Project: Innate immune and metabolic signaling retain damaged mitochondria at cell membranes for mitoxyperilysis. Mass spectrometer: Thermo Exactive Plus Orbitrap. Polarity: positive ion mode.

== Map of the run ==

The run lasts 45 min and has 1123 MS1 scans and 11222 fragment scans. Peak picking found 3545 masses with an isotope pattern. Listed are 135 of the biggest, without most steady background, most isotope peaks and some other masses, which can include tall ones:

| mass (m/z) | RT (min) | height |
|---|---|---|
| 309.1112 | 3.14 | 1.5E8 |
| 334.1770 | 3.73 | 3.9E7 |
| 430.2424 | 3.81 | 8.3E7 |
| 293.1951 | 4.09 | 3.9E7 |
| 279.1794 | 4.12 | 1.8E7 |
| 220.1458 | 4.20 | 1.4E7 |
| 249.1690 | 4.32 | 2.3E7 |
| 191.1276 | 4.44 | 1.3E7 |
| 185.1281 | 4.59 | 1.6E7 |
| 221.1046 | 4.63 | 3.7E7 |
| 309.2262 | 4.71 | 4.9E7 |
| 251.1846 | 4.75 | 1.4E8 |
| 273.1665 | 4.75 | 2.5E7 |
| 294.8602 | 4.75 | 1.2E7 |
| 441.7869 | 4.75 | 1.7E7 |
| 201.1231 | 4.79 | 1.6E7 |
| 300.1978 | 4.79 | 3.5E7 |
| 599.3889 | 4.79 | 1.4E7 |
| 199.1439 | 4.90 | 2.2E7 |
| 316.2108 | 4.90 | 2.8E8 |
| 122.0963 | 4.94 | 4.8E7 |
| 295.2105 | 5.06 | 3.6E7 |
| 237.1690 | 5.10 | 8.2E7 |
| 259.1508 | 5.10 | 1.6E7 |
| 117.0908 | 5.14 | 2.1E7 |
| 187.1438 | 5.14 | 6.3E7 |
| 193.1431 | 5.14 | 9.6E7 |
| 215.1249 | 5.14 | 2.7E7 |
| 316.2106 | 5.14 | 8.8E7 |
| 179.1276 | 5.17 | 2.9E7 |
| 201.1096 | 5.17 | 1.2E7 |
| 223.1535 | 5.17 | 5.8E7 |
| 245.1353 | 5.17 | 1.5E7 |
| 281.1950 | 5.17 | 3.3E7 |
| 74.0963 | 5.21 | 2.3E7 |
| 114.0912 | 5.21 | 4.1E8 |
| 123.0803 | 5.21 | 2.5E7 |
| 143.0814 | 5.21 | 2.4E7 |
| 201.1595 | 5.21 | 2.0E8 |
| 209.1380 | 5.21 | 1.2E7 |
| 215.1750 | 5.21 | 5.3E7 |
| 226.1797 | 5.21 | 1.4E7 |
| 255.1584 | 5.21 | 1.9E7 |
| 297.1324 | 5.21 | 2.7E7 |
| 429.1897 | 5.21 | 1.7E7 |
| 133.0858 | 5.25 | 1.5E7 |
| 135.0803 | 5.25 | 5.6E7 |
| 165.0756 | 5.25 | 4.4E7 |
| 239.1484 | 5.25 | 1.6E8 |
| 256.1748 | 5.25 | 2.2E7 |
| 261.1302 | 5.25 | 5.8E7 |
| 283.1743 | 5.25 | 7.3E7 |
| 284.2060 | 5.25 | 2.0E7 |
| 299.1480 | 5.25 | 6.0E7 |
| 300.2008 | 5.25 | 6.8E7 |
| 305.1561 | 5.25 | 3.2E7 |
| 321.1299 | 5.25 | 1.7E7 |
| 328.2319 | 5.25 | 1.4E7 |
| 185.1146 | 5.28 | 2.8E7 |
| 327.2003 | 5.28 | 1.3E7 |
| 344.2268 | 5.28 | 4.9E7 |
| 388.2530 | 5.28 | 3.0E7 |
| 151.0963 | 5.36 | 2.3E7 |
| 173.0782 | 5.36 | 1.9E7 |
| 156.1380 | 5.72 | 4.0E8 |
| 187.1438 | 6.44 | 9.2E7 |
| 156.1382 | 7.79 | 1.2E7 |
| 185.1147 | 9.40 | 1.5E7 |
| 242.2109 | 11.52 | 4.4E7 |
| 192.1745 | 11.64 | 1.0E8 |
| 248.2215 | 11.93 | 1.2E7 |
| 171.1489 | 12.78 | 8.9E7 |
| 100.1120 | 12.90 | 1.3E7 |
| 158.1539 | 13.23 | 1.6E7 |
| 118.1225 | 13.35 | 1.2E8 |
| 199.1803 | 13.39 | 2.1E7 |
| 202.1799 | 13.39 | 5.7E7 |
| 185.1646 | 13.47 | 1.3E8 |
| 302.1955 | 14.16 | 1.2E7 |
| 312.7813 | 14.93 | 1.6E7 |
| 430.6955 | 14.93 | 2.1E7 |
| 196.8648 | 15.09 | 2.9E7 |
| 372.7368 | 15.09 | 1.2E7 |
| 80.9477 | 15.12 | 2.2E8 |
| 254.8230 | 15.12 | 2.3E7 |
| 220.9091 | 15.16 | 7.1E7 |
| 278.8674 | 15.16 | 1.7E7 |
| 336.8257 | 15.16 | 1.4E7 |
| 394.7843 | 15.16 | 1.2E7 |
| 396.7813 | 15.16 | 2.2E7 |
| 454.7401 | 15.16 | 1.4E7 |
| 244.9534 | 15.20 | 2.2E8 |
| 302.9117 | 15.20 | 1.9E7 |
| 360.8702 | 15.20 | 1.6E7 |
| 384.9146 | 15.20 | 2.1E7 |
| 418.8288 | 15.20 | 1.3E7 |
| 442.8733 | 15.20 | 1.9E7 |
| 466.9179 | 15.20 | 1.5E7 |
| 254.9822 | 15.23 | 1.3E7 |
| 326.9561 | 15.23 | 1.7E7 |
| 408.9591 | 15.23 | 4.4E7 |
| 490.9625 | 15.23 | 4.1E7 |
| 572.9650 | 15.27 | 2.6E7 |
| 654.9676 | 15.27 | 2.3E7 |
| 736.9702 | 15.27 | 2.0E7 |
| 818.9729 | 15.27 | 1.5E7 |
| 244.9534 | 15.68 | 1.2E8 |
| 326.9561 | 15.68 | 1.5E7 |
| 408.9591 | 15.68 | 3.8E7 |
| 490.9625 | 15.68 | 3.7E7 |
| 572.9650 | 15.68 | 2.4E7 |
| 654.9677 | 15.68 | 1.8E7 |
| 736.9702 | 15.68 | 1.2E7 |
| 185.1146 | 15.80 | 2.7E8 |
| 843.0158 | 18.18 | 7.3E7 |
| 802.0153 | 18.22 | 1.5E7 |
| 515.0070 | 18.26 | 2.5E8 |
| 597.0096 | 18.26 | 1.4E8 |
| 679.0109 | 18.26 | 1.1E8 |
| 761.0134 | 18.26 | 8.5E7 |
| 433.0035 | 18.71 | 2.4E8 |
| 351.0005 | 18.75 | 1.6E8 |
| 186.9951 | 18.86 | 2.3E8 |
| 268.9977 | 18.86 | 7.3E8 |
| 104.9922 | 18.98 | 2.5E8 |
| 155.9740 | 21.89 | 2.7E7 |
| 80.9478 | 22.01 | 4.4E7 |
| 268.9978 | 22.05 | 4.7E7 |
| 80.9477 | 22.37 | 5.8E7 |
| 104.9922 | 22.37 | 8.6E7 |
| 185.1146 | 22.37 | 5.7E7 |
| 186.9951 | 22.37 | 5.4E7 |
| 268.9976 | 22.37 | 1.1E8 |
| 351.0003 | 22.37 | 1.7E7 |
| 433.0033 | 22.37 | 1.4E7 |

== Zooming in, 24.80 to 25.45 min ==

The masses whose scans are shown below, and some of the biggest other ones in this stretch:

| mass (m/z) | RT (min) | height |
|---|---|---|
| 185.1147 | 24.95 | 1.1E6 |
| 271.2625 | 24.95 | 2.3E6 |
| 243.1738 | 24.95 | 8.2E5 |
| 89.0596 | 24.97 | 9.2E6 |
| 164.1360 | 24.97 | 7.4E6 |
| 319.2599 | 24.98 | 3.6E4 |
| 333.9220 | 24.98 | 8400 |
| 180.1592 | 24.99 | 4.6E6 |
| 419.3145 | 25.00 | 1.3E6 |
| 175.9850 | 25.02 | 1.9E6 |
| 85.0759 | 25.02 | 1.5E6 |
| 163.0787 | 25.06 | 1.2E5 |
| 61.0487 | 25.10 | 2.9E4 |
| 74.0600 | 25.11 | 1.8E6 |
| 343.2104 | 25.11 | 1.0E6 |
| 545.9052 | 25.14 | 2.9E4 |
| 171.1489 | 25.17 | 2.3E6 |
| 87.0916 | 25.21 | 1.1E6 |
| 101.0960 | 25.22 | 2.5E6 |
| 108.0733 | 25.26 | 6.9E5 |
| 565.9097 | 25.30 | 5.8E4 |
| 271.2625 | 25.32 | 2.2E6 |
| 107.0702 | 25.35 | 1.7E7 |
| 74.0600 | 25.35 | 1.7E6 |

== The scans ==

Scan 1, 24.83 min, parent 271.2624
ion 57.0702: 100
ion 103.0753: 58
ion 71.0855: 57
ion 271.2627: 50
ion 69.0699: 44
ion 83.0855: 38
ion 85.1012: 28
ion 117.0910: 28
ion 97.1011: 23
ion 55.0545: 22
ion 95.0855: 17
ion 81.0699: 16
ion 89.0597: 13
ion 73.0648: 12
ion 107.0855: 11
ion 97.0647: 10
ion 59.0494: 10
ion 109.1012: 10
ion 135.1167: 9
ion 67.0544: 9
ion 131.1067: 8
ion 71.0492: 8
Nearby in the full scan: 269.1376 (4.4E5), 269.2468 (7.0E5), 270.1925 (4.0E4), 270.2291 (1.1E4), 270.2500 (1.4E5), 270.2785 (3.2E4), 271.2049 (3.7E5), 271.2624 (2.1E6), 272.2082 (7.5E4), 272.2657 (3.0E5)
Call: Ion C17H35O2+, likely [M+H]+ of C17H34O2; structure open. Likely class: Fatty Acyls.
Structure candidates for C17H34O2 [M+H]+, most likely first: Methyl hexadecanoate, CCCCCCCCCCCCCCCC(=O)OC: 26% | not listed: 74%
Assigned peaks: 55.0545: C4H7+ | 57.0702: C4H9+ | 59.0494: C3H7O+ | 67.0544: C5H7+ | 69.0699: C5H9+ | 71.0492: C4H7O+ | 71.0855: C5H11+ | 73.0648: C4H9O+ | 81.0699: C6H9+ | 83.0855: C6H11+ | 85.1012: C6H13+ | 95.0855: C7H11+ | 97.0647: C6H9O+ | 97.1011: C7H13+ | 103.0753: C5H11O2+ | 107.0855: C8H11+ | 109.1012: C8H13+ | 117.0910: C6H13O2+ | 131.1067: C7H15O2+ | 135.1167: C10H15+ | 271.2627: precursor

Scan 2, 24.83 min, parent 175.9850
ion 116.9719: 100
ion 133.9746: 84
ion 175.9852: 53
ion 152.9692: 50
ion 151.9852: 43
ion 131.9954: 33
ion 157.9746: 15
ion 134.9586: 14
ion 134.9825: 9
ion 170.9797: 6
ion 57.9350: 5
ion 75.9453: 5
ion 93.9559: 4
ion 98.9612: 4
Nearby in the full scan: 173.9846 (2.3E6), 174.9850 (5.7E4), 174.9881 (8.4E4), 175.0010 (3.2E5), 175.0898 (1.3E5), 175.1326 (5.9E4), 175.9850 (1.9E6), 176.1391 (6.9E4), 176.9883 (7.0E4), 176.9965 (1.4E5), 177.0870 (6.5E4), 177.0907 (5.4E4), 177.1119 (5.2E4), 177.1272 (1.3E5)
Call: Reads as inorganic or metal-containing ion.

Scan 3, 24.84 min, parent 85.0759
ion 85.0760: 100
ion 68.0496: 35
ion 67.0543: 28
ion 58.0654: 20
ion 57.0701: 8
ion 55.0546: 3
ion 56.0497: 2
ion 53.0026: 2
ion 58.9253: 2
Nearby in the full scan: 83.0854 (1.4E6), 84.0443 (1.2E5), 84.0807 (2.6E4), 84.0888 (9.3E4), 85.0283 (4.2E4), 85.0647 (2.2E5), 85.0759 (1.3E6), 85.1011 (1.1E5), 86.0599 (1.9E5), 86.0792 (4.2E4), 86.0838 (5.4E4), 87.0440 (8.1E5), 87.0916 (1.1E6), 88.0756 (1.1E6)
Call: Composition C4H9N2+; not identified further.
Assigned peaks: 56.0497: C3H6N+ | 58.0654: C3H8N+ | 68.0496: C4H6N+ | 85.0760: precursor

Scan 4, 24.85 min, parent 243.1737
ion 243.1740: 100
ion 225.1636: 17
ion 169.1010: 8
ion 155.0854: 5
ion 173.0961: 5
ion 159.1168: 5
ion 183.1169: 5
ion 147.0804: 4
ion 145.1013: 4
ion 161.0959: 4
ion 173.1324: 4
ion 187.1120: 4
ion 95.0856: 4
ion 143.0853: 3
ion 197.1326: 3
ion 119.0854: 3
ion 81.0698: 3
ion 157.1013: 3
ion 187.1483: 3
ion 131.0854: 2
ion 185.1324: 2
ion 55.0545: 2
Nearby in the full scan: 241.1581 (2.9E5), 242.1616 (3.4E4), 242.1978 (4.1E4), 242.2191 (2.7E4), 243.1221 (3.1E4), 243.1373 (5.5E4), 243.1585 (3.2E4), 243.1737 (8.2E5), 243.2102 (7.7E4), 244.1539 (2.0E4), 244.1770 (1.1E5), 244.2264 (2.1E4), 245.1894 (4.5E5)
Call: Composition C17H23O+; not identified further.
Structure candidates, most likely first: falcarindiol, C=CC(O)C#CC#CC(O)C=CCCCCCCC as [M+H-H2O]+: 6% | 1,1,4a,6-tetramethyl-2,3,4,9a-tetrahydrofluoren-9-one, Cc1ccc2c(c1)C1(C)CCCC(C)(C)C1C2=O as [M+H]+: 5% | not listed: 89%
Assigned peaks: 55.0545: C4H7+ | 81.0698: C6H9+ | 95.0856: C7H11+ | 119.0854: C9H11+ | 131.0854: C10H11+ | 143.0853: C11H11+ | 145.1013: C11H13+ | 147.0804: C10H11O+ | 155.0854: C12H11+ | 157.1013: C12H13+ | 159.1168: C12H15+ | 161.0959: C11H13O+ | 169.1010: C13H13+ | 173.0961: C12H13O+ | 173.1324: C13H17+ | 183.1169: C14H15+ | 185.1324: C14H17+ | 187.1120: C13H15O+ | 187.1483: C14H19+ | 197.1326: C15H17+ | 225.1636: C17H21+ | 243.1740: precursor

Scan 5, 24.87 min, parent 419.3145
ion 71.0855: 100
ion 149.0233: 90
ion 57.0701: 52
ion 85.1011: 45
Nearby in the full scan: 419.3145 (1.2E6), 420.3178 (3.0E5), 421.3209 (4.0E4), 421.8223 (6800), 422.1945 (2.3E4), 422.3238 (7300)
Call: Formula only (level 4): ion C26H43O4+; adduct uncertain.
Assigned peaks: 57.0701: C4H9+ | 71.0855: C5H11+ | 85.1011: C6H13+ | 149.0233: C8H5O3+

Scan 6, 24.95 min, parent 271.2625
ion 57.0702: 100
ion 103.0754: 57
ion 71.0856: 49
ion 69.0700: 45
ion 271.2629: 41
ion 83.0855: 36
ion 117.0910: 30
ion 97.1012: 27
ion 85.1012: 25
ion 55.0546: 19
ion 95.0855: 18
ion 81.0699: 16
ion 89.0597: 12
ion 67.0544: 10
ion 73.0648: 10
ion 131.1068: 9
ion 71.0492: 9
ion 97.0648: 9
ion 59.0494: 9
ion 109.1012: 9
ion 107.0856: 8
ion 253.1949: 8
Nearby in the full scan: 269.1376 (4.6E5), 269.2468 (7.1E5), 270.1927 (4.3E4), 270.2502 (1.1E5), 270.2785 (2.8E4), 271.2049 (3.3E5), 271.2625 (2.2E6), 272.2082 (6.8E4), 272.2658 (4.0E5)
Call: Ion C17H35O2+, likely [M+H]+ of C17H34O2; structure open. Likely class: Fatty Acyls.
Structure candidates for C17H34O2 [M+H]+, most likely first: Methyl hexadecanoate, CCCCCCCCCCCCCCCC(=O)OC: 26% | not listed: 74%
Assigned peaks: 55.0546: C4H7+ | 57.0702: C4H9+ | 59.0494: C3H7O+ | 67.0544: C5H7+ | 69.0700: C5H9+ | 71.0492: C4H7O+ | 71.0856: C5H11+ | 73.0648: C4H9O+ | 81.0699: C6H9+ | 83.0855: C6H11+ | 85.1012: C6H13+ | 95.0855: C7H11+ | 97.0648: C6H9O+ | 97.1012: C7H13+ | 103.0754: C5H11O2+ | 107.0856: C8H11+ | 109.1012: C8H13+ | 117.0910: C6H13O2+ | 131.1068: C7H15O2+ | 271.2629: precursor

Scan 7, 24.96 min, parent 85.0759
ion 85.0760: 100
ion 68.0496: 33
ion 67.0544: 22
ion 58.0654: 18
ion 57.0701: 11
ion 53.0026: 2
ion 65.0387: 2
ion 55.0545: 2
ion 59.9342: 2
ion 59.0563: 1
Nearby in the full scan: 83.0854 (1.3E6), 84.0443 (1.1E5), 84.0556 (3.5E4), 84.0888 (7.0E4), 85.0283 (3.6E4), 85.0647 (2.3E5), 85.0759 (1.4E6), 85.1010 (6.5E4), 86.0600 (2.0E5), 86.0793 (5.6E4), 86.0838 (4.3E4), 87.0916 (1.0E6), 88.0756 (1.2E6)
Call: Ion C4H9N2+, likely [M+H]+ of C4H8N2; structure open.
Structure candidates for C4H8N2 [M+H]+, most likely first: 4-aminobutanenitrile, N#CCCCN: 11% | not listed: 89%
Assigned peaks: 58.0654: C3H8N+ | 68.0496: C4H6N+ | 85.0760: precursor

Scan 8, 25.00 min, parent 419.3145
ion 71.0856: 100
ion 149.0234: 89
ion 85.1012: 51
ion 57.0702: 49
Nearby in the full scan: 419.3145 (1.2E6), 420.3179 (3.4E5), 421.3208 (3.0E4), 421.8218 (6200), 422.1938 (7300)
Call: Level 4: C26H43O4+.
Assigned peaks: 57.0702: C4H9+ | 71.0856: C5H11+ | 85.1012: C6H13+ | 149.0234: C8H5O3+

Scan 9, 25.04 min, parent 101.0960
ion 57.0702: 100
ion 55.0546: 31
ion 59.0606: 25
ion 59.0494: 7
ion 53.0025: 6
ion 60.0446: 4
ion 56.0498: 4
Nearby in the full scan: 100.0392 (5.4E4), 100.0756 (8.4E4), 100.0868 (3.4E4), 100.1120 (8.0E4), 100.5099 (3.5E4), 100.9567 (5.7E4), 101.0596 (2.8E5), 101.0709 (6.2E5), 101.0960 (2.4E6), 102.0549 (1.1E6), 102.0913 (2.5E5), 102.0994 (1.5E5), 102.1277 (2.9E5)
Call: Ion C6H13O+, likely [M+H]+ of C6H12O; structure open. Likely class: Organooxygen compounds.
Structure candidates, most likely first: n-Butyl vinyl ether, C=COCCCC as [M+H]+: 16% | 2-Butoxyethanol, CCCCOCCO as [M+H-H2O]+: 4% | 1-ethenoxy-2-methylpropane, C=COCC(C)C as [M+H]+: 4% | 3-methylpentanal, CCC(C)CC=O as [M+H]+: 3% | 3,3-Dimethylbutyraldehyde, CC(C)(C)CC=O as [M+H]+: 3% | not listed: 70%
Assigned peaks: 55.0546: C4H7+ | 57.0702: C4H9+ | 59.0494: C3H7O+

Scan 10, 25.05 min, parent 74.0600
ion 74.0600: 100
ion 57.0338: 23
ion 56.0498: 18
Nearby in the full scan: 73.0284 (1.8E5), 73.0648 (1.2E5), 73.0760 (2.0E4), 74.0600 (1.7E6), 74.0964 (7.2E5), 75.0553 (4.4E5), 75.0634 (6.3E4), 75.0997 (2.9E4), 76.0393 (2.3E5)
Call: Ion C3H8NO+, likely [M+H]+ of C3H7NO; structure open.
Structure candidates for C3H7NO [M+H]+, most likely first: Propanamide, CCC(N)=O: 37% | Aminoacetone, CC(=O)CN: 20% | not listed: 43%
Assigned peaks: 56.0498: C3H6N+ | 57.0338: C3H5O+ | 74.0600: precursor

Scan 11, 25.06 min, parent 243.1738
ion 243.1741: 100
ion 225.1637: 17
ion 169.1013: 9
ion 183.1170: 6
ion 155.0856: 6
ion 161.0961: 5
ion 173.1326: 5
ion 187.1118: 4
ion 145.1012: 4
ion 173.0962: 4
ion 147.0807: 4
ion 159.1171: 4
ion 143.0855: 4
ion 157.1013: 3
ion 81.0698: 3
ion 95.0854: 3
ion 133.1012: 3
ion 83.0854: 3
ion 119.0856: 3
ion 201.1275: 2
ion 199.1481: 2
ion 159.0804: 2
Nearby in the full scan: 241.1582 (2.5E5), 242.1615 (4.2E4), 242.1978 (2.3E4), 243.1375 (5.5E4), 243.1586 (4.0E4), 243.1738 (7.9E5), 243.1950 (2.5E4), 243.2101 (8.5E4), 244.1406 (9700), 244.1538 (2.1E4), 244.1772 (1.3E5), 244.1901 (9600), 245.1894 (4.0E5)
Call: Composition C17H23O+; not identified further.
Structure candidates, most likely first: falcarindiol, C=CC(O)C#CC#CC(O)C=CCCCCCCC as [M+H-H2O]+: 6% | 1,1,4a,6-tetramethyl-2,3,4,9a-tetrahydrofluoren-9-one, Cc1ccc2c(c1)C1(C)CCCC(C)(C)C1C2=O as [M+H]+: 5% | not listed: 89%
Assigned peaks: 81.0698: C6H9+ | 83.0854: C6H11+ | 95.0854: C7H11+ | 119.0856: C9H11+ | 133.1012: C10H13+ | 143.0855: C11H11+ | 145.1012: C11H13+ | 147.0807: C10H11O+ | 155.0856: C12H11+ | 157.1013: C12H13+ | 159.0804: C11H11O+ | 159.1171: C12H15+ | 161.0961: C11H13O+ | 169.1013: C13H13+ | 173.0962: C12H13O+ | 173.1326: C13H17+ | 183.1170: C14H15+ | 187.1118: C13H15O+ | 199.1481: C15H19+ | 201.1275: C14H17O+ | 225.1637: C17H21+ | 243.1741: precursor

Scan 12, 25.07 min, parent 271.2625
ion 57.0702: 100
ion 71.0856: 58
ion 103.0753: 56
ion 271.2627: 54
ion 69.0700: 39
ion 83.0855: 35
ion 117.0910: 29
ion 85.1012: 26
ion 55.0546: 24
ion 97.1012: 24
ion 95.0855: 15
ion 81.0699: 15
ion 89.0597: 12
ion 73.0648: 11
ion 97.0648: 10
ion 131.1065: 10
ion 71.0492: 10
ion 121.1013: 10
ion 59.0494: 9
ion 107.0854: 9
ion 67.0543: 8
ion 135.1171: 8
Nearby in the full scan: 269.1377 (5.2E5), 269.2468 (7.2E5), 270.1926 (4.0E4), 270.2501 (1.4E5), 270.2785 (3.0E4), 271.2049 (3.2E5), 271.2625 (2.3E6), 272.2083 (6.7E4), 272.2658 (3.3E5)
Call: Ion C17H35O2+, likely [M+H]+ of C17H34O2; structure open. Likely class: Fatty Acyls.
Structure candidates for C17H34O2 [M+H]+, most likely first: Methyl hexadecanoate, CCCCCCCCCCCCCCCC(=O)OC: 26% | not listed: 74%
Assigned peaks: 55.0546: C4H7+ | 57.0702: C4H9+ | 59.0494: C3H7O+ | 67.0543: C5H7+ | 69.0700: C5H9+ | 71.0492: C4H7O+ | 71.0856: C5H11+ | 73.0648: C4H9O+ | 81.0699: C6H9+ | 83.0855: C6H11+ | 85.1012: C6H13+ | 95.0855: C7H11+ | 97.0648: C6H9O+ | 97.1012: C7H13+ | 103.0753: C5H11O2+ | 107.0854: C8H11+ | 117.0910: C6H13O2+ | 121.1013: C9H13+ | 131.1065: C7H15O2+ | 135.1171: C10H15+ | 271.2627: precursor

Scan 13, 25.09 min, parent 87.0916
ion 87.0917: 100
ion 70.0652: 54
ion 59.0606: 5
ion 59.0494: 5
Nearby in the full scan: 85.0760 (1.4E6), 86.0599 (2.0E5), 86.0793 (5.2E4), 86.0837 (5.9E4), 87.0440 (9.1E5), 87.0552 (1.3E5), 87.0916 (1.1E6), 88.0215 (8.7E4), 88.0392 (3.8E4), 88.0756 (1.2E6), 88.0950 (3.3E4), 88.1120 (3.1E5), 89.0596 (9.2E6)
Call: Ion C4H11N2+, likely [M+H]+ of C4H10N2; structure open.
Assigned peaks: 59.0606: C2H7N2+ | 70.0652: C4H8N+ | 87.0917: precursor

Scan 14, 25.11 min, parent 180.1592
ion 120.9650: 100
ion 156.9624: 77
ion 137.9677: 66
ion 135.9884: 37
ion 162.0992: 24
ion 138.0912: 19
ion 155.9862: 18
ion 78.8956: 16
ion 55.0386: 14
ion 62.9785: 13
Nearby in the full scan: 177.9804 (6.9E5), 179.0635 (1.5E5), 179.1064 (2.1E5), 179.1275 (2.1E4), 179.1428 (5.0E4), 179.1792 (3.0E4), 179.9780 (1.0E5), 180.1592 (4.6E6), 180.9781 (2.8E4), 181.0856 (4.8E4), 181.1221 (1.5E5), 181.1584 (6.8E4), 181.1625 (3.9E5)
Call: Reads as inorganic or metal-containing ion.

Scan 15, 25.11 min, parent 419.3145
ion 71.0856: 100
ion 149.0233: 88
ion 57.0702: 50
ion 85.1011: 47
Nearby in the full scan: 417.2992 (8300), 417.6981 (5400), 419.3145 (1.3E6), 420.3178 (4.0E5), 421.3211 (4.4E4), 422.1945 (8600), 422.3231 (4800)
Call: The ion is best explained as C26H43O4+.
Assigned peaks: 57.0702: C4H9+ | 71.0856: C5H11+ | 85.1011: C6H13+ | 149.0233: C8H5O3+

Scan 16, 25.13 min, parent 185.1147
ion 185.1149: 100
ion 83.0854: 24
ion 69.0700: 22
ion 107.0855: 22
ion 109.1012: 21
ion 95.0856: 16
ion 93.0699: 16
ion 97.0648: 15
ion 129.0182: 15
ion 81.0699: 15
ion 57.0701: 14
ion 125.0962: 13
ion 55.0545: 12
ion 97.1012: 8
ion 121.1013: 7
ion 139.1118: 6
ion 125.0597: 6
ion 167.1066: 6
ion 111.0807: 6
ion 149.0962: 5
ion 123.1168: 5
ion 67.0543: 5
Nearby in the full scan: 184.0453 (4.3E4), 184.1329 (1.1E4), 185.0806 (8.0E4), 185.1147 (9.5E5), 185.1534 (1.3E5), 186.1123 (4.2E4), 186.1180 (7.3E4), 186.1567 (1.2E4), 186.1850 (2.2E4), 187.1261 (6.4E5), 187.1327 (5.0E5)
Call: By mass alone: 125.0597 C7H9O2+, 111.0807 C7H11O+, 57.0701 C4H9+. No formula scored well. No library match.

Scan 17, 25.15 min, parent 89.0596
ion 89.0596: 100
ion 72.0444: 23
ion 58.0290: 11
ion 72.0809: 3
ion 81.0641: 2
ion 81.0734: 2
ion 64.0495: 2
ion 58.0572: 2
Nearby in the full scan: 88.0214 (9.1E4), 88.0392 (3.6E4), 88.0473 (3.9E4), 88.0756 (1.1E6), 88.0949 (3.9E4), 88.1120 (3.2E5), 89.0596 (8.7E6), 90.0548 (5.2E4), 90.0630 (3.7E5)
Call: Best ion formula, uncertain: C4H9O2+. Another ion of the same compound would help confirm this.

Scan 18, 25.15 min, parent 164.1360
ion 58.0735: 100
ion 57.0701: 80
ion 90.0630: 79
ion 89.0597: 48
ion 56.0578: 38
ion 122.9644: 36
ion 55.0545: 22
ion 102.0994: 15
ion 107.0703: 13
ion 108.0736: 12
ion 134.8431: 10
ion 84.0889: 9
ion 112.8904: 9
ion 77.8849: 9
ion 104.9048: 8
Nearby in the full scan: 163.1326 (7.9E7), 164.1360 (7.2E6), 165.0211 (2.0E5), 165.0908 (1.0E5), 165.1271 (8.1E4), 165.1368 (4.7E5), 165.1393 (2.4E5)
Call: Neutral losses: C4H8 to 108.0736. No formula scored well. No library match.

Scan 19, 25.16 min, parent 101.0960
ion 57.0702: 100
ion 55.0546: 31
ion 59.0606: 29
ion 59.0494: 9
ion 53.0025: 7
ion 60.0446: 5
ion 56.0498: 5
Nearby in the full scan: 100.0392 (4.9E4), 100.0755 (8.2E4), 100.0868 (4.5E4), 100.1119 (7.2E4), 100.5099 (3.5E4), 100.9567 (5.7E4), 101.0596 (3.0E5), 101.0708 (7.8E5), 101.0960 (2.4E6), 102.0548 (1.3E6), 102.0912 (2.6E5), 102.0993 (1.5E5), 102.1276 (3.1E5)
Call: Ion C6H13O+, likely [M+H]+ of C6H12O; structure open. Likely class: Organooxygen compounds.
Structure candidates, most likely first: n-Butyl vinyl ether, C=COCCCC as [M+H]+: 16% | 2-Butoxyethanol, CCCCOCCO as [M+H-H2O]+: 4% | 1-ethenoxy-2-methylpropane, C=COCC(C)C as [M+H]+: 4% | 3-methylpentanal, CCC(C)CC=O as [M+H]+: 3% | 3,3-Dimethylbutyraldehyde, CC(C)(C)CC=O as [M+H]+: 3% | not listed: 70%
Assigned peaks: 55.0546: C4H7+ | 57.0702: C4H9+ | 59.0494: C3H7O+

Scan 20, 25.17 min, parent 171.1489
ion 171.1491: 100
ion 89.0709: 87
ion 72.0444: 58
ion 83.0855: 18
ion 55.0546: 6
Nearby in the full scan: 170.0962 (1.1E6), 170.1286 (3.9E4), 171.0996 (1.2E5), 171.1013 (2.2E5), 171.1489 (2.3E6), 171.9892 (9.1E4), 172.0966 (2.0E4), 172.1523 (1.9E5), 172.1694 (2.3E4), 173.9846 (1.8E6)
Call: Ion C9H19N2O+, likely [M+H]+ of C9H18N2O; structure open.
Structure candidates for C9H18N2O [M+H]+, most likely first: 3-Cyclohexyl-1,1-dimethylurea, CN(C)C(=O)NC1CCCCC1: 28% | not listed: 72%
Assigned peaks: 55.0546: C4H7+ | 72.0444: C3H6NO+ | 83.0855: C6H11+ | 89.0709: C3H9N2O+ | 171.1491: precursor

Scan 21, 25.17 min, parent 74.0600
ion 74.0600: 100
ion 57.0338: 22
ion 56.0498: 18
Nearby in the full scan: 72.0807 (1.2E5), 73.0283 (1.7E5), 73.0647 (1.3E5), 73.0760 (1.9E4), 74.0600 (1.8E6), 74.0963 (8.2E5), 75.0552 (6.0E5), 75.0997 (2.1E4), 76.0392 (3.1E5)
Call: Ion C3H8NO+, likely [M+H]+ of C3H7NO; structure open.
Structure candidates for C3H7NO [M+H]+, most likely first: Propanamide, CCC(N)=O: 37% | Aminoacetone, CC(=O)CN: 20% | not listed: 43%
Assigned peaks: 56.0498: C3H6N+ | 57.0338: C3H5O+ | 74.0600: precursor

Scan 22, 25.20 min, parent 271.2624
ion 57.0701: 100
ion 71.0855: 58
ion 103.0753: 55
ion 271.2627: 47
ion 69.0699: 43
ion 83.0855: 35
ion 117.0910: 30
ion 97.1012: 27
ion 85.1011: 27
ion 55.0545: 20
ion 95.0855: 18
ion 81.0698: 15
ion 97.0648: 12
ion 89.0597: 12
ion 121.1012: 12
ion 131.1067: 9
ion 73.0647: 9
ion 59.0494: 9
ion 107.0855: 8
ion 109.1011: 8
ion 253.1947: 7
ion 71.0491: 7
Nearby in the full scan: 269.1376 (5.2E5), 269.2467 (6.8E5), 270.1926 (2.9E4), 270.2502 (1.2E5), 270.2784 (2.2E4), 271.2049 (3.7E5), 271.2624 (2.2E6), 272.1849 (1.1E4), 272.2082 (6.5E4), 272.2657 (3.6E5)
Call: Ion C17H35O2+, likely [M+H]+ of C17H34O2; structure open. Likely class: Fatty Acyls.
Structure candidates for C17H34O2 [M+H]+, most likely first: Methyl hexadecanoate, CCCCCCCCCCCCCCCC(=O)OC: 26% | not listed: 74%
Assigned peaks: 55.0545: C4H7+ | 57.0701: C4H9+ | 59.0494: C3H7O+ | 69.0699: C5H9+ | 71.0491: C4H7O+ | 71.0855: C5H11+ | 73.0647: C4H9O+ | 81.0698: C6H9+ | 83.0855: C6H11+ | 85.1011: C6H13+ | 95.0855: C7H11+ | 97.0648: C6H9O+ | 97.1012: C7H13+ | 103.0753: C5H11O2+ | 107.0855: C8H11+ | 109.1011: C8H13+ | 117.0910: C6H13O2+ | 121.1012: C9H13+ | 131.1067: C7H15O2+ | 271.2627: precursor

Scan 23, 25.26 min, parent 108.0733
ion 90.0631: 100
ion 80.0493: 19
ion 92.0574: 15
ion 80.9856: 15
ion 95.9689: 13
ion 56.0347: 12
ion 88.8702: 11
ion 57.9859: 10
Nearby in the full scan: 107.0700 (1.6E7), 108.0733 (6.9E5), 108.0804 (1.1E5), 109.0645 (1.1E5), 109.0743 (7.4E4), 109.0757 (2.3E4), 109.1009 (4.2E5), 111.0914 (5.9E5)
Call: Composition C4H11O3+; not identified further. The selected precursor is its M+1 isotope peak.

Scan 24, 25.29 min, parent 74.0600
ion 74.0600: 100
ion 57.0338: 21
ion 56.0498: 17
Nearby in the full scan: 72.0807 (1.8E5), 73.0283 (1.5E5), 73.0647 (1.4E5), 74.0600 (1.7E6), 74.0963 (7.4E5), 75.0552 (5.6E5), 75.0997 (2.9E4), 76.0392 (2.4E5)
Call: Ion C3H8NO+, likely [M+H]+ of C3H7NO; structure open.
Structure candidates for C3H7NO [M+H]+, most likely first: Propanamide, CCC(N)=O: 37% | Aminoacetone, CC(=O)CN: 20% | not listed: 43%
Assigned peaks: 56.0498: C3H6N+ | 57.0338: C3H5O+ | 74.0600: precursor

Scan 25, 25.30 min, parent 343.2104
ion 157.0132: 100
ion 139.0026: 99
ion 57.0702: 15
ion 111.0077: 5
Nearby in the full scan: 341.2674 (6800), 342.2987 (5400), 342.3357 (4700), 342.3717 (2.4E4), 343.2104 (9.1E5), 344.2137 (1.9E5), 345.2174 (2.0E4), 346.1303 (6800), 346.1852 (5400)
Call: [M+H]+ of C18H30O6; a weak lead is tributyl (Z)-prop-1-ene-1,2,3-tricarboxylate, CCCCOC(=O)C=C(CC(=O)OCCCC)C(=O)OCCCC or something close to it. Likely class: Carboxylic acids and derivatives.
Assigned peaks: 57.0702: C4H9+ | 111.0077: C5H3O3+ | 157.0132: C6H5O5+

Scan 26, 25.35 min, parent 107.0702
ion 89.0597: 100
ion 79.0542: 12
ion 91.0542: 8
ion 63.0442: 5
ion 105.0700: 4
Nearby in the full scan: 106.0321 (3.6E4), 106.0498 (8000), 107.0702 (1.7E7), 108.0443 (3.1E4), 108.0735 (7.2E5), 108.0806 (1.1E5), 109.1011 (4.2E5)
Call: Likely Diethylene glycol, OCCOCCO (C4H10O3, [M+H]+). Likely class: Organooxygen compounds.
Structure candidates for C4H10O3 [M+H]+, most likely first: Diethylene glycol, OCCOCCO: 71% | not listed: 29%
Assigned peaks: 63.0442: C2H7O2+ | 89.0597: C4H9O2+

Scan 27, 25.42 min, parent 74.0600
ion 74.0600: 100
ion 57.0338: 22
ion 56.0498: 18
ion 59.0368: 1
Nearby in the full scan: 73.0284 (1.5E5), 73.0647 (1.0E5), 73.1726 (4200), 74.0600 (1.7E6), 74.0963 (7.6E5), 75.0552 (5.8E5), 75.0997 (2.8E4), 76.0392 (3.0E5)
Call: Ion C3H8NO+, likely [M+H]+ of C3H7NO; structure open.
Structure candidates for C3H7NO [M+H]+, most likely first: Propanamide, CCC(N)=O: 37% | Aminoacetone, CC(=O)CN: 20% | not listed: 43%
Assigned peaks: 56.0498: C3H6N+ | 57.0338: C3H5O+ | 74.0600: precursor

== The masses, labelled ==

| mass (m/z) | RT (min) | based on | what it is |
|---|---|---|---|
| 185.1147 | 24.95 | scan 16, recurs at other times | unassigned (perhaps background, or a peak's tail) |
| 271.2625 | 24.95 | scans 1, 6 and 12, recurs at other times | probably C17H34O2 [M+H]+ (perhaps background, or a peak's tail) |
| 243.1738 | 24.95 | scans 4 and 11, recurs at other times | C17H23O+ (perhaps background, or a peak's tail) |
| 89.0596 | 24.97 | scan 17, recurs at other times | tentatively C4H9O2+ (perhaps background, or a peak's tail) |
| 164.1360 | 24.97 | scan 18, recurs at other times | unassigned (perhaps background, or a peak's tail) |
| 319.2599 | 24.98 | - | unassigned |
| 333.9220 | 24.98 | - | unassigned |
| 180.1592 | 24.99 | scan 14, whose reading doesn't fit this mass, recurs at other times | unassigned (perhaps background, or a peak's tail) |
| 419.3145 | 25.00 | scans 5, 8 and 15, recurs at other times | C26H43O4+ (perhaps background, or a peak's tail) |
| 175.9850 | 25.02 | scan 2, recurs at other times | probably an inorganic or metal-containing ion (perhaps background, or a peak's tail) |
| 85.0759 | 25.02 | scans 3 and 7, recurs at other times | probably C4H8N2 [M+H]+ (perhaps background, or a peak's tail) |
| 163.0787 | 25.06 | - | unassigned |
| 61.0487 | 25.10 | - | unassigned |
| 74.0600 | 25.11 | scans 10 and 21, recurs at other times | probably C3H7NO [M+H]+ (perhaps background, or a peak's tail) |
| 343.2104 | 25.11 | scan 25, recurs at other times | tentatively tributyl (Z)-prop-1-ene-1,2,3-tricarboxylate or an isomer, C18H30O6 [M+H]+, usually a lab contaminant (perhaps background, or a peak's tail) |
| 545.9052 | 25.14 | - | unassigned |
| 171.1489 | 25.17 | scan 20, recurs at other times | probably C9H18N2O [M+H]+ (perhaps background, or a peak's tail) |
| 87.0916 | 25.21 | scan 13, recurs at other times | probably C4H10N2 [M+H]+ (perhaps background, or a peak's tail) |
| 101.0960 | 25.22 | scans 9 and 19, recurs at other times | probably C6H12O [M+H]+ (perhaps background, or a peak's tail) |
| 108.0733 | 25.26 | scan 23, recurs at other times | perhaps an isotope peak of C4H11O3+ (perhaps background, or a peak's tail) |
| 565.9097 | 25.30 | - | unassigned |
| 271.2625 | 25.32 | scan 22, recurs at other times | probably C17H34O2 [M+H]+ (perhaps background, or a peak's tail) |
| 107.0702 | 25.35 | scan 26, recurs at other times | likely Diethylene glycol, C4H10O3 [M+H]+, usually a lab contaminant (perhaps background, or a peak's tail) |
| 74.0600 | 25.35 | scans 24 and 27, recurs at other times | probably C3H7NO [M+H]+ (perhaps background, or a peak's tail) |